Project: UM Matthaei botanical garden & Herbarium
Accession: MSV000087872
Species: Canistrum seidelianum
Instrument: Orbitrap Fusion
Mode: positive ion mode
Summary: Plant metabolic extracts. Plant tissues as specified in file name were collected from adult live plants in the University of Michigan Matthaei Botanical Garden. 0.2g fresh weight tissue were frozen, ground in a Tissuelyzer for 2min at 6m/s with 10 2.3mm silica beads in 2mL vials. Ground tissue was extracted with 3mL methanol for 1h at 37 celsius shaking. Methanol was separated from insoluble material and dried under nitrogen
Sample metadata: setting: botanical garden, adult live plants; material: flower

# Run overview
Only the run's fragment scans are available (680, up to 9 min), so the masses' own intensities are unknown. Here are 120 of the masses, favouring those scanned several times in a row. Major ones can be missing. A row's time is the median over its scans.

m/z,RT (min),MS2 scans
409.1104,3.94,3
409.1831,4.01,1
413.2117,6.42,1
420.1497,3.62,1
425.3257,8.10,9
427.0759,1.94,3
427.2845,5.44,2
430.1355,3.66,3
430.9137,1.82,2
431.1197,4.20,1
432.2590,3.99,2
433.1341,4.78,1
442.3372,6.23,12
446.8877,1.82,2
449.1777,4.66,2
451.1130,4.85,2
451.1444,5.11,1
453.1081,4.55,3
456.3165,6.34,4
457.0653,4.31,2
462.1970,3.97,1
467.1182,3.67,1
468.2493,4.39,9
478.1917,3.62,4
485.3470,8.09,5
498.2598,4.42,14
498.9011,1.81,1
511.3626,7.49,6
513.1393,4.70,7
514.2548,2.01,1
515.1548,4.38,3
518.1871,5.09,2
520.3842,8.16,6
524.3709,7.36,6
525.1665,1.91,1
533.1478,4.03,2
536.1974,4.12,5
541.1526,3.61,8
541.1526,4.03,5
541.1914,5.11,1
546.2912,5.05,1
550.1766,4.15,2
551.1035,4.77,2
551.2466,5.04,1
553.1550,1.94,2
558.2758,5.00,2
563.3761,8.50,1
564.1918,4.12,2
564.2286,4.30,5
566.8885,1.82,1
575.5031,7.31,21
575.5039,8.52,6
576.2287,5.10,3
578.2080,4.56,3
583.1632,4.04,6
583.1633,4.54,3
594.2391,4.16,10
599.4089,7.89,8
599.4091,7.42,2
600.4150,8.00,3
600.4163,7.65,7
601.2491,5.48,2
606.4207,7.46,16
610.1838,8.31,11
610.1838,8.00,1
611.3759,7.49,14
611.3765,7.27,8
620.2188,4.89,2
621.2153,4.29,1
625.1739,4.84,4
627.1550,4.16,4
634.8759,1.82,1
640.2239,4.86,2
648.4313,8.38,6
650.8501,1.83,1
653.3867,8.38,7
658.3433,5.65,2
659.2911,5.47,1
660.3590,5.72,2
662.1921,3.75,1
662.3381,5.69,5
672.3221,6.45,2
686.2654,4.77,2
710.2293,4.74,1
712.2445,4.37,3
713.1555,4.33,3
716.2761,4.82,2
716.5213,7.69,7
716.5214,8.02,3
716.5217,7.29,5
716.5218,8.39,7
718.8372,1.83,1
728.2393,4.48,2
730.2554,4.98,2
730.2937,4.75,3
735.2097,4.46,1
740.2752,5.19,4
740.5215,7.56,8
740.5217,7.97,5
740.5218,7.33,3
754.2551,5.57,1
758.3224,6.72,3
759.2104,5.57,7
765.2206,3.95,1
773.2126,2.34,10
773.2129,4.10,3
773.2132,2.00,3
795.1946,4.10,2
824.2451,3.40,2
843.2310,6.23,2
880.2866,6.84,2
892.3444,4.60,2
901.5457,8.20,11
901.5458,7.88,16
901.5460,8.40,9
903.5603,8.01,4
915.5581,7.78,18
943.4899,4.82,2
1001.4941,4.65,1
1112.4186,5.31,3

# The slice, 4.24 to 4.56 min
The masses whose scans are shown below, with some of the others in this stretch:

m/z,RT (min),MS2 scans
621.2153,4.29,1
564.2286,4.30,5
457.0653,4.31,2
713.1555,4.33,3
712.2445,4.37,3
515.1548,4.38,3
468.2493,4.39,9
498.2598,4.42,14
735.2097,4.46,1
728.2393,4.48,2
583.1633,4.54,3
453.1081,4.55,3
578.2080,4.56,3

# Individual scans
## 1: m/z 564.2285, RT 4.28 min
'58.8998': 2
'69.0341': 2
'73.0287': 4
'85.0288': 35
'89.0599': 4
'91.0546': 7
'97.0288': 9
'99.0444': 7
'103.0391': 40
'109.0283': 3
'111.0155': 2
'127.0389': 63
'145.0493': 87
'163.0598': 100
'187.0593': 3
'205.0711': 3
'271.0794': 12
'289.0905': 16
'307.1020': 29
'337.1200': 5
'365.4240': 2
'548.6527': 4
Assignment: Likely formula C24H34O14 ([M+NH4]+, ion C24H38NO14+). Estimated probability 0.99.
Peak assignments:
- m/z 85.0288 C4H5O2+
- m/z 89.0599 C4H9O2+
- m/z 91.0546 C7H7+
- m/z 97.0288 C5H5O2+
- m/z 99.0444 C5H7O2+
- m/z 103.0391 C4H7O3+
- m/z 127.0389 C6H7O3+
- m/z 145.0493 C6H9O4+
- m/z 163.0598 C6H11O5+
- m/z 307.1020 C12H19O9+

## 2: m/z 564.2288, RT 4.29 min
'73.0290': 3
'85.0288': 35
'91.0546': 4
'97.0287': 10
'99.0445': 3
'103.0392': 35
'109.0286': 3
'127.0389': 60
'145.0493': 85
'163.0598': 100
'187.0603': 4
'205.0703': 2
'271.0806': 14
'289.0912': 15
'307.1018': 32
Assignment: Likely formula C24H34O14 ([M+NH4]+, ion C24H38NO14+). Estimated probability 0.99.
Peak assignments:
- m/z 85.0288 C4H5O2+
- m/z 97.0287 C5H5O2+
- m/z 103.0392 C4H7O3+
- m/z 127.0389 C6H7O3+
- m/z 145.0493 C6H9O4+
- m/z 163.0598 C6H11O5+
- m/z 271.0806 C12H15O7+
- m/z 289.0912 C12H17O8+
- m/z 307.1018 C12H19O9+

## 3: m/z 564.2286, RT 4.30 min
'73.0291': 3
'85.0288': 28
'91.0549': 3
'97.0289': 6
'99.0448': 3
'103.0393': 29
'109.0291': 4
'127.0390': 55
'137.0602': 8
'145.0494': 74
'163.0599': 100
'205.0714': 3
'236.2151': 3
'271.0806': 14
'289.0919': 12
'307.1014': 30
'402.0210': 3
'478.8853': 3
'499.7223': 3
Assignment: Likely formula C24H34O14 ([M+NH4]+, ion C24H38NO14+). Estimated probability 0.99.
Peak assignments:
- m/z 85.0288 C4H5O2+
- m/z 97.0289 C5H5O2+
- m/z 103.0393 C4H7O3+
- m/z 109.0291 C6H5O2+
- m/z 127.0390 C6H7O3+
- m/z 137.0602 C8H9O2+
- m/z 145.0494 C6H9O4+
- m/z 163.0599 C6H11O5+
- m/z 271.0806 C12H15O7+
- m/z 289.0919 C12H17O8+
- m/z 307.1014 C12H19O9+

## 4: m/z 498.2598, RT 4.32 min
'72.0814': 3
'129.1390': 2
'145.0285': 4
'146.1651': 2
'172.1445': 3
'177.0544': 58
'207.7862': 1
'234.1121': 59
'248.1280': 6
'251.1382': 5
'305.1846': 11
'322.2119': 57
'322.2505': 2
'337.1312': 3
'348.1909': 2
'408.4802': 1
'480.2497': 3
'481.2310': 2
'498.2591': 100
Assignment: Level 2: Di-feruloyl-spermidine | C27H35N3O6 | [M+H]+ | COc1cc(C=CC(=O)NCCCCNCCCNC(=O)C=Cc2ccc(O)c(OC)c2)ccc1O. (Phenols).
Peak assignments:
- m/z 145.0285 C9H5O2+
- m/z 146.1651 C7H20N3+
- m/z 177.0544 C10H9O3+ feruloyl acylium
- m/z 234.1121 C13H16NO3+ from *CCCNC(=O)C=Cc1ccc(O)c(OC)c1
- m/z 322.2119 C17H28N3O3+
- m/z 498.2591 precursor

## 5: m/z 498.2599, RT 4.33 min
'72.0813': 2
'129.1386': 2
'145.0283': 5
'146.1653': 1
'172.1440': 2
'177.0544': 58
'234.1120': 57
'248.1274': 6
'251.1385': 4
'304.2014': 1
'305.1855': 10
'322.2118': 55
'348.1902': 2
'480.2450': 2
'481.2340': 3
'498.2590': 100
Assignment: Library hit: Di-feruloyl-spermidine; C27H35N3O6; [M+H]+; COc1cc(C=CC(=O)NCCCCNCCCNC(=O)C=Cc2ccc(O)c(OC)c2)ccc1O. Stereochemistry is not determined. Class: Benzenoids / Phenols.
Peak assignments:
- m/z 145.0283 C9H5O2+
- m/z 146.1653 C7H20N3+
- m/z 177.0544 C10H9O3+ feruloyl acylium
- m/z 234.1120 C13H16NO3+ from *CCCNC(=O)C=Cc1ccc(O)c(OC)c1
- m/z 305.1855 C17H25N2O3+
- m/z 322.2118 C17H28N3O3+
- m/z 498.2590 precursor

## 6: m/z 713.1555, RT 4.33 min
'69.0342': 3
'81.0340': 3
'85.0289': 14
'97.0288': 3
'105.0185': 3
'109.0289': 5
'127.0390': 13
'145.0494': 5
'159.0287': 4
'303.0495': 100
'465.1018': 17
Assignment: Likely formula C30H32O20 ([M+H]+, ion C30H33O20+). Estimated probability 0.99. Likely class: Flavonoids.
Candidates for C30H32O20 [M+H]+, with the chance of each:
- O=C(O)CC(=O)OCC1OC(Oc2c(-c3ccc(OC4OC(CO)C(O)C(O)C4O)c(O)c3)oc3cc(O)cc(O)c3c2=O)C(O)C(O)C1O 0.13
- O=C(O)CC(=O)OCC1OC(OCC2OC(Oc3c(-c4ccc(O)c(O)c4)oc4cc(O)cc(O)c4c3=O)C(O)C(O)C2O)C(O)C(O)C1O (in silico) 0.11
- O=C(O)CC(=O)OCC1OC(Oc2c(-c3ccc(O)c(OC4OC(CO)C(O)C(O)C4O)c3)oc3cc(O)cc(O)c3c2=O)C(O)C(O)C1O (in silico) 0.03
- other 0.73
Peak assignments:
- m/z 85.0289 C4H5O2+
- m/z 109.0289 C6H5O2+
- m/z 127.0390 C6H7O3+
- m/z 145.0494 C6H9O4+
- m/z 159.0287 C6H7O5+
- m/z 303.0495 C15H11O7+
- m/z 465.1018 C21H21O12+

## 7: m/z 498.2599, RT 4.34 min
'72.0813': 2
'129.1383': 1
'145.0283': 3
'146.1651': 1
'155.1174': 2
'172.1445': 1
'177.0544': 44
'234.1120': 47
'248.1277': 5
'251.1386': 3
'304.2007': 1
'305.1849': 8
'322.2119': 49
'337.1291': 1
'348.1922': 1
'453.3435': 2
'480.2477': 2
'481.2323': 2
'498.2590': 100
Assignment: Neutral formula C27H35N3O6 ([M+H]+); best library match Di-feruloyl-spermidine, SMILES COc1cc(C=CC(=O)NCCCCNCCCNC(=O)C=Cc2ccc(O)c(OC)c2)ccc1O. No standard was run, so an isomer is possible. (Benzenoids / Phenols).
Peak assignments:
- m/z 145.0283 C9H5O2+
- m/z 146.1651 C7H20N3+
- m/z 177.0544 C10H9O3+ feruloyl acylium
- m/z 234.1120 C13H16NO3+ from *CCCNC(=O)C=Cc1ccc(O)c(OC)c1
- m/z 305.1849 C17H25N2O3+
- m/z 322.2119 C17H28N3O3+
- m/z 498.2590 precursor

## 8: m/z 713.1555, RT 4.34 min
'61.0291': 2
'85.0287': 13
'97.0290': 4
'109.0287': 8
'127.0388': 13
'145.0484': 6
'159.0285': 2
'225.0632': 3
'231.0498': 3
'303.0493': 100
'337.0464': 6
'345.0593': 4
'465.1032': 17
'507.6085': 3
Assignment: Likely formula C30H32O20 ([M+H]+, ion C30H33O20+). Estimated probability 0.98. Likely class: Flavonoids.
Candidates for C30H32O20 [M+H]+, with the chance of each:
- O=C(O)CC(=O)OCC1OC(Oc2c(-c3ccc(OC4OC(CO)C(O)C(O)C4O)c(O)c3)oc3cc(O)cc(O)c3c2=O)C(O)C(O)C1O 0.13
- O=C(O)CC(=O)OCC1OC(OCC2OC(Oc3c(-c4ccc(O)c(O)c4)oc4cc(O)cc(O)c4c3=O)C(O)C(O)C2O)C(O)C(O)C1O (in silico) 0.11
- O=C(O)CC(=O)OCC1OC(Oc2c(-c3ccc(O)c(OC4OC(CO)C(O)C(O)C4O)c3)oc3cc(O)cc(O)c3c2=O)C(O)C(O)C1O (in silico) 0.03
- other 0.73
Peak assignments:
- m/z 85.0287 C4H5O2+
- m/z 97.0290 C5H5O2+
- m/z 109.0287 C6H5O2+
- m/z 127.0388 C6H7O3+
- m/z 303.0493 C15H11O7+
- m/z 465.1032 C21H21O12+

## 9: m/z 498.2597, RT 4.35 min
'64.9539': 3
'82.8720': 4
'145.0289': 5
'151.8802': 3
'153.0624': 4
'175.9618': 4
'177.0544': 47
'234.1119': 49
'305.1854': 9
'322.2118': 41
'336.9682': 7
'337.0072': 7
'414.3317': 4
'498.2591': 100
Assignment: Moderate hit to Di-feruloyl-spermidine, Oc1ccc(C=CC(=O)NCCCCNCCCNC(=O)C=Cc2ccc(O)c(OC)c2)cc1OC; C27H35N3O6 as [M+H]+. The formula is firmer than the structure. Class: Phenols.
Peak assignments:
- m/z 145.0289 C9H5O2+
- m/z 177.0544 C10H9O3+
- m/z 234.1119 C13H16NO3+
- m/z 305.1854 C17H25N2O3+
- m/z 322.2118 C17H28N3O3+
- m/z 498.2591 precursor

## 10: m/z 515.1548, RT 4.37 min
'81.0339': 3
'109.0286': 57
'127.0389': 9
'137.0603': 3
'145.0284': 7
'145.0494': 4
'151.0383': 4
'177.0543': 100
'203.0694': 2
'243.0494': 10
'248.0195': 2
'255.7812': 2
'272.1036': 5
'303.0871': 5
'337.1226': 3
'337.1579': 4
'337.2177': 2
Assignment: Tentative composition C26H27O11+. Estimated probability 0.65.
Peak assignments:
- m/z 109.0286 C6H5O2+
- m/z 127.0389 C6H7O3+
- m/z 145.0284 C9H5O2+
- m/z 145.0494 C6H9O4+
- m/z 177.0543 C10H9O3+
- m/z 243.0494 C10H11O7+
- m/z 303.0871 C16H15O6+

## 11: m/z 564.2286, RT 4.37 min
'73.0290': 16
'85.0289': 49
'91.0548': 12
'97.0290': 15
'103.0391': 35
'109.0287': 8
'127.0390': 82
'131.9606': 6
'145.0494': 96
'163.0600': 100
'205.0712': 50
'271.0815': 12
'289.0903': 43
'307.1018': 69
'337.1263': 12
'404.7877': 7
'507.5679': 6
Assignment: Ion formula C24H38NO14+; adduct and structure open. Estimated probability 0.99.
Peak assignments:
- m/z 73.0290 C3H5O2+
- m/z 85.0289 C4H5O2+
- m/z 91.0548 C7H7+
- m/z 97.0290 C5H5O2+
- m/z 103.0391 C4H7O3+
- m/z 109.0287 C6H5O2+
- m/z 127.0390 C6H7O3+
- m/z 145.0494 C6H9O4+
- m/z 163.0600 C6H11O5+
- m/z 205.0712 C8H13O6+
- m/z 271.0815 C12H15O7+
- m/z 307.1018 C12H19O9+

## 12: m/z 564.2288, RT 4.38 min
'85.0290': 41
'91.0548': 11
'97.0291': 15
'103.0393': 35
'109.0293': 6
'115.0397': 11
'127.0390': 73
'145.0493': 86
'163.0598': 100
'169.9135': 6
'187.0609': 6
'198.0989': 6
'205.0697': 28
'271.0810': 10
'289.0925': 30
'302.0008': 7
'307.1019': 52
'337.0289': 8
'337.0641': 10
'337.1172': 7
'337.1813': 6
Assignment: Likely formula C24H34O14 ([M+NH4]+, ion C24H38NO14+). Estimated probability 0.99.
Peak assignments:
- m/z 85.0290 C4H5O2+
- m/z 91.0548 C7H7+
- m/z 97.0291 C5H5O2+
- m/z 103.0393 C4H7O3+
- m/z 109.0293 C6H5O2+
- m/z 115.0397 C5H7O3+
- m/z 127.0390 C6H7O3+
- m/z 145.0493 C6H9O4+
- m/z 163.0598 C6H11O5+
- m/z 187.0609 C8H11O5+
- m/z 271.0810 C12H15O7+
- m/z 289.0925 C12H17O8+
- m/z 302.0008 C6H8NO13+
- m/z 307.1019 C12H19O9+
- m/z 337.0641 C11H15NO11+•
- m/z 337.1813 C22H25O3+

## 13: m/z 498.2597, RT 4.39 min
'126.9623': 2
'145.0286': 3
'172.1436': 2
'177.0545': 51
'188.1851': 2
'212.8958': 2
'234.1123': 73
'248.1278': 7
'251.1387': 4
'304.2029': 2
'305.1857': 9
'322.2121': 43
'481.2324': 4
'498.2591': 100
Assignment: Di-feruloyl-spermidine, C27H35N3O6, [M+H]+, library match (level 2). SMILES C(CCNC(=O)C=Cc1ccc(O)c(OC)c1)NCCCCNC(=O)C=Cc1ccc(O)c(OC)c1. (Benzenoids > Phenols).
Peak assignments:
- m/z 145.0286 C9H5O2+
- m/z 177.0545 C10H9O3+ feruloyl acylium
- m/z 234.1123 C13H16NO3+ from *CCCNC(=O)C=Cc1ccc(O)c(OC)c1
- m/z 305.1857 C17H25N2O3+
- m/z 322.2121 C17H28N3O3+
- m/z 498.2591 precursor

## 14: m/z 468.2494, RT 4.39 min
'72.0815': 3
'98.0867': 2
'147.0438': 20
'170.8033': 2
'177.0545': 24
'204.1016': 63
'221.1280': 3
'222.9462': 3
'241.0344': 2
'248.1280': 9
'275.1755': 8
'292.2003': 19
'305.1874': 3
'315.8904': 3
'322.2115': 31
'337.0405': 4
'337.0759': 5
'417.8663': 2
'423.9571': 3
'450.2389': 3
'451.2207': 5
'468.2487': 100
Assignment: Ion formula C26H34N3O5+; adduct and structure open. Estimated probability 1.00.
Peak assignments:
- m/z 72.0815 C4H10N+
- m/z 147.0438 C9H7O2+
- m/z 177.0545 C10H9O3+
- m/z 204.1016 C12H14NO2+
- m/z 248.1280 C14H18NO3+
- m/z 275.1755 C16H23N2O2+
- m/z 305.1874 C17H25N2O3+
- m/z 322.2115 C17H28N3O3+
- m/z 450.2389 C26H32N3O4+
- m/z 468.2487 precursor

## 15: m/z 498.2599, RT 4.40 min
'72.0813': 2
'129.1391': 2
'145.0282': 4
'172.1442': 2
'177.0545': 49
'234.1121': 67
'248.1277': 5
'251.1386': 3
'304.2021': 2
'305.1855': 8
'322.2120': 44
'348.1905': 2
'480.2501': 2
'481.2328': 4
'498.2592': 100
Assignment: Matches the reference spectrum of Di-feruloyl-spermidine. Formula C27H35N3O6, ion [M+H]+, structure COc1cc(C=CC(=O)NCCCCNCCCNC(=O)C=Cc2ccc(O)c(OC)c2)ccc1O. Belongs to Phenols.
Peak assignments:
- m/z 145.0282 C9H5O2+
- m/z 177.0545 C10H9O3+ feruloyl acylium
- m/z 234.1121 C13H16NO3+ from *CCCNC(=O)C=Cc1ccc(O)c(OC)c1
- m/z 305.1855 C17H25N2O3+
- m/z 322.2120 C17H28N3O3+
- m/z 498.2592 precursor

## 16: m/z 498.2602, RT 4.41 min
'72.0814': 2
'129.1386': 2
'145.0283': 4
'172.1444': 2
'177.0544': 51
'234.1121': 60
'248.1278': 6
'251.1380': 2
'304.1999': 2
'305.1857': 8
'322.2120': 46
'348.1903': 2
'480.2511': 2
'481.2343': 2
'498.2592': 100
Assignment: Putatively Di-feruloyl-spermidine (C27H35N3O6, [M+H]+): O=C(C=Cc1ccc(O)c(OC)c1)NCCCNCCCCNC(=O)C=Cc1ccc(O)c(OC)c1. (Benzenoids / Phenols).
Peak assignments:
- m/z 145.0283 C9H5O2+
- m/z 177.0544 C10H9O3+ feruloyl acylium
- m/z 234.1121 C13H16NO3+ from *CCCNC(=O)C=Cc1ccc(O)c(OC)c1
- m/z 305.1857 C17H25N2O3+
- m/z 322.2120 C17H28N3O3+
- m/z 498.2592 precursor

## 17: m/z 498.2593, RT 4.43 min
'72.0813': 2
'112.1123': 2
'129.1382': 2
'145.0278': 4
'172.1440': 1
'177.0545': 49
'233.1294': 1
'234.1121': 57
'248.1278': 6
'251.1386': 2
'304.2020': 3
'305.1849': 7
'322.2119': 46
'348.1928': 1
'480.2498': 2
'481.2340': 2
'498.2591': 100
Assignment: C27H35N3O6, seen as [M+H]+. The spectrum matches Di-feruloyl-spermidine, C(CCNC(=O)C=Cc1ccc(O)c(OC)c1)NCCCCNC(=O)C=Cc1ccc(O)c(OC)c1 (MSI level 2). Isomers are not excluded. Class: Benzenoids > Phenols.
Peak assignments:
- m/z 145.0278 C9H5O2+
- m/z 177.0545 C10H9O3+ feruloyl acylium
- m/z 234.1121 C13H16NO3+ from *CCCNC(=O)C=Cc1ccc(O)c(OC)c1
- m/z 322.2119 C17H28N3O3+
- m/z 498.2591 precursor

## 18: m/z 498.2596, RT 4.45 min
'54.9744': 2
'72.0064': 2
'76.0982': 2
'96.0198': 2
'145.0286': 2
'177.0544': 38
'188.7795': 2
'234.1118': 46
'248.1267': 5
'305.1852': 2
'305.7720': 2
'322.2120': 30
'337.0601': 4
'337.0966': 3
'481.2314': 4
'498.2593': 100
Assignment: Ion formula C27H36N3O6+; adduct and structure open. Estimated probability 1.00. Likely class: Phenols.
Peak assignments:
- m/z 145.0286 C9H5O2+
- m/z 177.0544 C10H9O3+
- m/z 234.1118 C13H16NO3+
- m/z 305.1852 C17H25N2O3+
- m/z 322.2120 C17H28N3O3+
- m/z 498.2593 precursor

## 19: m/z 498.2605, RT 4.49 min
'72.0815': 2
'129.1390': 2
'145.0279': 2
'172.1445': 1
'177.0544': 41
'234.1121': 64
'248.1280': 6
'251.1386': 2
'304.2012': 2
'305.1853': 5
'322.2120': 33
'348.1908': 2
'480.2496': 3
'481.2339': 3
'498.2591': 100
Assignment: Putatively Di-feruloyl-spermidine (C27H35N3O6, [M+H]+): COc1cc(C=CC(=O)NCCCCNCCCNC(=O)C=Cc2ccc(O)c(OC)c2)ccc1O. (Phenols).
Peak assignments:
- m/z 145.0279 C9H5O2+
- m/z 177.0544 C10H9O3+ feruloyl acylium
- m/z 234.1121 C13H16NO3+ from *CCCNC(=O)C=Cc1ccc(O)c(OC)c1
- m/z 305.1853 C17H25N2O3+
- m/z 322.2120 C17H28N3O3+
- m/z 498.2591 precursor

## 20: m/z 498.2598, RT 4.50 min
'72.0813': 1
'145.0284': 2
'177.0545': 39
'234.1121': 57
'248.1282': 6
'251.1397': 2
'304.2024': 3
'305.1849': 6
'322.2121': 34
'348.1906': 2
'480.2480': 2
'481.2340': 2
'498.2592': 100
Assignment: [M+H]+ of Di-feruloyl-spermidine (C27H35N3O6); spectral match. COc1cc(C=CC(=O)NCCCCNCCCNC(=O)C=Cc2ccc(O)c(OC)c2)ccc1O. (Benzenoids > Phenols).
Peak assignments:
- m/z 145.0284 C9H5O2+
- m/z 177.0545 C10H9O3+ feruloyl acylium
- m/z 234.1121 C13H16NO3+ from *CCCNC(=O)C=Cc1ccc(O)c(OC)c1
- m/z 305.1849 C17H25N2O3+
- m/z 322.2121 C17H28N3O3+
- m/z 498.2592 precursor

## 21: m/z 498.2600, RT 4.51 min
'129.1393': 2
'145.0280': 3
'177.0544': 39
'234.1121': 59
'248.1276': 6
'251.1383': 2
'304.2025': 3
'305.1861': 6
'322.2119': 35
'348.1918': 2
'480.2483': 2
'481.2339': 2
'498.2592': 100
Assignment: Putatively Di-feruloyl-spermidine (C27H35N3O6, [M+H]+): COc1cc(C=CC(=O)NCCCCNCCCNC(=O)C=Cc2ccc(O)c(OC)c2)ccc1O No standard was run, so an isomer is possible. Compound class: Benzenoids / Phenols.
Peak assignments:
- m/z 145.0280 C9H5O2+
- m/z 177.0544 C10H9O3+ feruloyl acylium
- m/z 234.1121 C13H16NO3+ from *CCCNC(=O)C=Cc1ccc(O)c(OC)c1
- m/z 305.1861 C17H25N2O3+
- m/z 322.2119 C17H28N3O3+
- m/z 498.2592 precursor

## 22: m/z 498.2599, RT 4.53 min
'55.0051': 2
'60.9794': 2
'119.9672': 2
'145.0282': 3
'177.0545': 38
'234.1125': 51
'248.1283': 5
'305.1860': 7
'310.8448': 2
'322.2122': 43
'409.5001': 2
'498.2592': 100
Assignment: [M+H]+ of Di-feruloyl-spermidine (C27H35N3O6); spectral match. COc1cc(C=CC(=O)NCCCCNCCCNC(=O)C=Cc2ccc(O)c(OC)c2)ccc1O Regioisomers cannot be ruled out by MS2. Belongs to Phenols.
Peak assignments:
- m/z 145.0282 C9H5O2+
- m/z 177.0545 C10H9O3+ feruloyl acylium
- m/z 234.1125 C13H16NO3+ from *CCCNC(=O)C=Cc1ccc(O)c(OC)c1
- m/z 305.1860 C17H25N2O3+
- m/z 322.2122 C17H28N3O3+
- m/z 498.2592 precursor

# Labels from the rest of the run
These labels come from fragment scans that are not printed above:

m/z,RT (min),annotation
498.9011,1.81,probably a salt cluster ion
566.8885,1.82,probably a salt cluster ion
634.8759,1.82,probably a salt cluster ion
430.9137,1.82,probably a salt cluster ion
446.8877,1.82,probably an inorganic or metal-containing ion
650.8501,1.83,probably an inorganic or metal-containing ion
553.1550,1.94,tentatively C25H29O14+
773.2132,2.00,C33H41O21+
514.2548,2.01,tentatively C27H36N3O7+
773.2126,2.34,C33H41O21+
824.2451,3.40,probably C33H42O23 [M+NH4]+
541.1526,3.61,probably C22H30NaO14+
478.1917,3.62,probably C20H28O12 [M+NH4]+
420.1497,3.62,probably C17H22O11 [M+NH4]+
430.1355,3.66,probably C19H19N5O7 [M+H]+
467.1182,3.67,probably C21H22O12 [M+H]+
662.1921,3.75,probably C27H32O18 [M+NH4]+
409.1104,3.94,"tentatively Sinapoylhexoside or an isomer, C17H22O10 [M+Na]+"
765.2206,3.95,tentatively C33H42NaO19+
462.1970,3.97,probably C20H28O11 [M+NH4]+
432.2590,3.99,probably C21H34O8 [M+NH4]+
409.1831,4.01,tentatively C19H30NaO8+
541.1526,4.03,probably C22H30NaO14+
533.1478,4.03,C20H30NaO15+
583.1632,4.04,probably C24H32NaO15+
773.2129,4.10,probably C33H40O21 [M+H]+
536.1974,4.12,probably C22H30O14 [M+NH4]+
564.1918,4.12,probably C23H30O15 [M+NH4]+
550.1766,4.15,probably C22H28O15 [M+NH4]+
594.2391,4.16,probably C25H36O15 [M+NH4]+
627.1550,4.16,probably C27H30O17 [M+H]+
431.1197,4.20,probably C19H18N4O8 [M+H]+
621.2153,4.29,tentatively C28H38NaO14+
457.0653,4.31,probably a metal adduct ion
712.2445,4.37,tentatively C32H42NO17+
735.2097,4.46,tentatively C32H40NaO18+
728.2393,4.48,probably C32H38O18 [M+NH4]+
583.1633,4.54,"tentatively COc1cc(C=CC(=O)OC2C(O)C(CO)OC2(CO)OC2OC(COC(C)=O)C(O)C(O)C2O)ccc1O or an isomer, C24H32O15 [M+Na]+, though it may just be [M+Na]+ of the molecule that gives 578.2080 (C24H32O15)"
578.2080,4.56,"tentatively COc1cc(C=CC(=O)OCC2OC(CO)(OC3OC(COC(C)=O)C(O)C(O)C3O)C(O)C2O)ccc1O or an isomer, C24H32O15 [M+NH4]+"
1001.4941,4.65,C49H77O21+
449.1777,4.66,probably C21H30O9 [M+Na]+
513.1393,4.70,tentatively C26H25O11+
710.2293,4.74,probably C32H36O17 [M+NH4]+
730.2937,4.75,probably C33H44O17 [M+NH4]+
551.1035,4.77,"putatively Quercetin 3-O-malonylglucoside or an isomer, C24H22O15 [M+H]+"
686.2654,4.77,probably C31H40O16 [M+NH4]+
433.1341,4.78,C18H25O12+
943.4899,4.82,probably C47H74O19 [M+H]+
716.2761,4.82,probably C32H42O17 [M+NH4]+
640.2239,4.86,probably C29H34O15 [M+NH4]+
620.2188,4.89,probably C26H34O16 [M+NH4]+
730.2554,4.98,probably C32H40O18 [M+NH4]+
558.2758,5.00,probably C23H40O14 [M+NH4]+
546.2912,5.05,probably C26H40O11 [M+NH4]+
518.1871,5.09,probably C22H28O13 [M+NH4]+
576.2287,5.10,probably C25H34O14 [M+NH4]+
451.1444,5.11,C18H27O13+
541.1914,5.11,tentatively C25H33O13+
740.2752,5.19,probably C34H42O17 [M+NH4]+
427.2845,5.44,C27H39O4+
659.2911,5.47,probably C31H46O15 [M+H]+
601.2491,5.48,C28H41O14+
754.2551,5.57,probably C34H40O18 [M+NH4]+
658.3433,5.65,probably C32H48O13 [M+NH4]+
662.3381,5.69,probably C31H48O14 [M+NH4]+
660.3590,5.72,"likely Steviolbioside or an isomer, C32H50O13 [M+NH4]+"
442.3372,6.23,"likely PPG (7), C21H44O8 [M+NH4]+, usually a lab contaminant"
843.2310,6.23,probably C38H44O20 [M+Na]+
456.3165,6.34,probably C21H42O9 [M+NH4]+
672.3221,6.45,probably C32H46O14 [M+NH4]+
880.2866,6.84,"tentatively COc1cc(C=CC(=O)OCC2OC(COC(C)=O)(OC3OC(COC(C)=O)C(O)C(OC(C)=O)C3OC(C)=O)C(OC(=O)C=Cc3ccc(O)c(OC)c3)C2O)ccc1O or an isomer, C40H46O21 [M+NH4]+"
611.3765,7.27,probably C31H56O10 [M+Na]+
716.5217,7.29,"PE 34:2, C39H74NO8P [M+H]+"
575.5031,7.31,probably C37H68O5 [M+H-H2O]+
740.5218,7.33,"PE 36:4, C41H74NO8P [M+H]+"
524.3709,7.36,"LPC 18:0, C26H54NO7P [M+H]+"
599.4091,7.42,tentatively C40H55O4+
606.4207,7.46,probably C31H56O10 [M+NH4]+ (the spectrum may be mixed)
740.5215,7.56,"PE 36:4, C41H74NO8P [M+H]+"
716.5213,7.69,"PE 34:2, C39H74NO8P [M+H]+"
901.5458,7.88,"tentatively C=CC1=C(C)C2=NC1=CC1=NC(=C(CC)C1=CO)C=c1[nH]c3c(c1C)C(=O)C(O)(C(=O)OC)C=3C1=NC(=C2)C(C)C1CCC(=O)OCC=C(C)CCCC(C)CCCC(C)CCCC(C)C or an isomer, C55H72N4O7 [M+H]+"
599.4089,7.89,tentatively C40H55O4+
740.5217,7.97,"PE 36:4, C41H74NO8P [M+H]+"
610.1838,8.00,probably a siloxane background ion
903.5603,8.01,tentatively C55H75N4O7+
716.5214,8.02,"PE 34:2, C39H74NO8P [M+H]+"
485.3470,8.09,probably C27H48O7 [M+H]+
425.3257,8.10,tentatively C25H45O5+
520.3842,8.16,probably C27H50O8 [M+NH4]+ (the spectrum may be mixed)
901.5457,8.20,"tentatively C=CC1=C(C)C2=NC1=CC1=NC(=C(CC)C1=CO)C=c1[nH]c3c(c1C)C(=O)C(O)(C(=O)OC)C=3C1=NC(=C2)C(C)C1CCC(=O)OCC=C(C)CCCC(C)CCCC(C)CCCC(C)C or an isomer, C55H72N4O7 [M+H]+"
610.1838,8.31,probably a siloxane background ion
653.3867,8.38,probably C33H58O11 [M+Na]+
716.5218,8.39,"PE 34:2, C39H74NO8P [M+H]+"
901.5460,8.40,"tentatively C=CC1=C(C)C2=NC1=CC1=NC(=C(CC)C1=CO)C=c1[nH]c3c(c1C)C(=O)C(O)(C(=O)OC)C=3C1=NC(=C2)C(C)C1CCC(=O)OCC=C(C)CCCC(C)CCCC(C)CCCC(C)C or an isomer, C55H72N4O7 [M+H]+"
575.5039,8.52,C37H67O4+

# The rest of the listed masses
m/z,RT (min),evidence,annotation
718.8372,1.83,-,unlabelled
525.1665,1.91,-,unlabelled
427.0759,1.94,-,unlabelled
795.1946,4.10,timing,probably [M+Na]+ of the molecule that gives 773.2129 (C33H40O21)
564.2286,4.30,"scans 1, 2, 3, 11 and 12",probably C24H34O14 [M+NH4]+
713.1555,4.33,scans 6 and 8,probably C30H32O20 [M+H]+
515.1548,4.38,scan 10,tentatively C26H27O11+
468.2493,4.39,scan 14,C26H34N3O5+
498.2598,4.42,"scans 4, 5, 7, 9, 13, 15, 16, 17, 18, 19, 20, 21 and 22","putatively Di-feruloyl-spermidine, C27H35N3O6 [M+H]+"
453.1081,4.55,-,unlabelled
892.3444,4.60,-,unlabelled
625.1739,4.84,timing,probably [M+Na]+ of the molecule that gives 620.2188 (C26H34O16)
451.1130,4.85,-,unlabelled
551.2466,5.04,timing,probably [M+Na]+ of the molecule that gives 546.2912 (C26H40O11)
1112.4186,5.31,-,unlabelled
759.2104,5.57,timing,probably [M+Na]+ of the molecule that gives 754.2551 (C34H40O18)
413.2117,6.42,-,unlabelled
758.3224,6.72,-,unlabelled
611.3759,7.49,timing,probably [M+Na]+ of the molecule that gives 606.4207 (C31H56O10)
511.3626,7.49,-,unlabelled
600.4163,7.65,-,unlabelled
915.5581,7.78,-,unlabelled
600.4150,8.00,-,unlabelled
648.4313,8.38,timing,probably [M+NH4]+ of the molecule that gives 653.3867 (C33H58O11)
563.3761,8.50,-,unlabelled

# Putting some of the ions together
- At 4.10 min, 2 masses probably come from one molecule, C33H40O21: 773.2129 [M+H]+ and 795.1946 [M+Na]+.
- At 4.89 min, 2 masses probably come from one molecule, C26H34O16: 620.2188 [M+NH4]+ and 625.1739 [M+Na]+.
- At 5.05 min, 2 masses probably come from one molecule, C26H40O11: 546.2912 [M+NH4]+ and 551.2466 [M+Na]+.
- At 5.57 min, 2 masses probably come from one molecule, C34H40O18: 754.2551 [M+NH4]+ and 759.2104 [M+Na]+.
- At 7.46 min, 2 masses probably come from one molecule, C31H56O10: 606.4207 [M+NH4]+ and 611.3759 [M+Na]+.
- At 8.38 min, 2 masses probably come from one molecule, C33H58O11: 653.3867 [M+Na]+ and 648.4313 [M+NH4]+.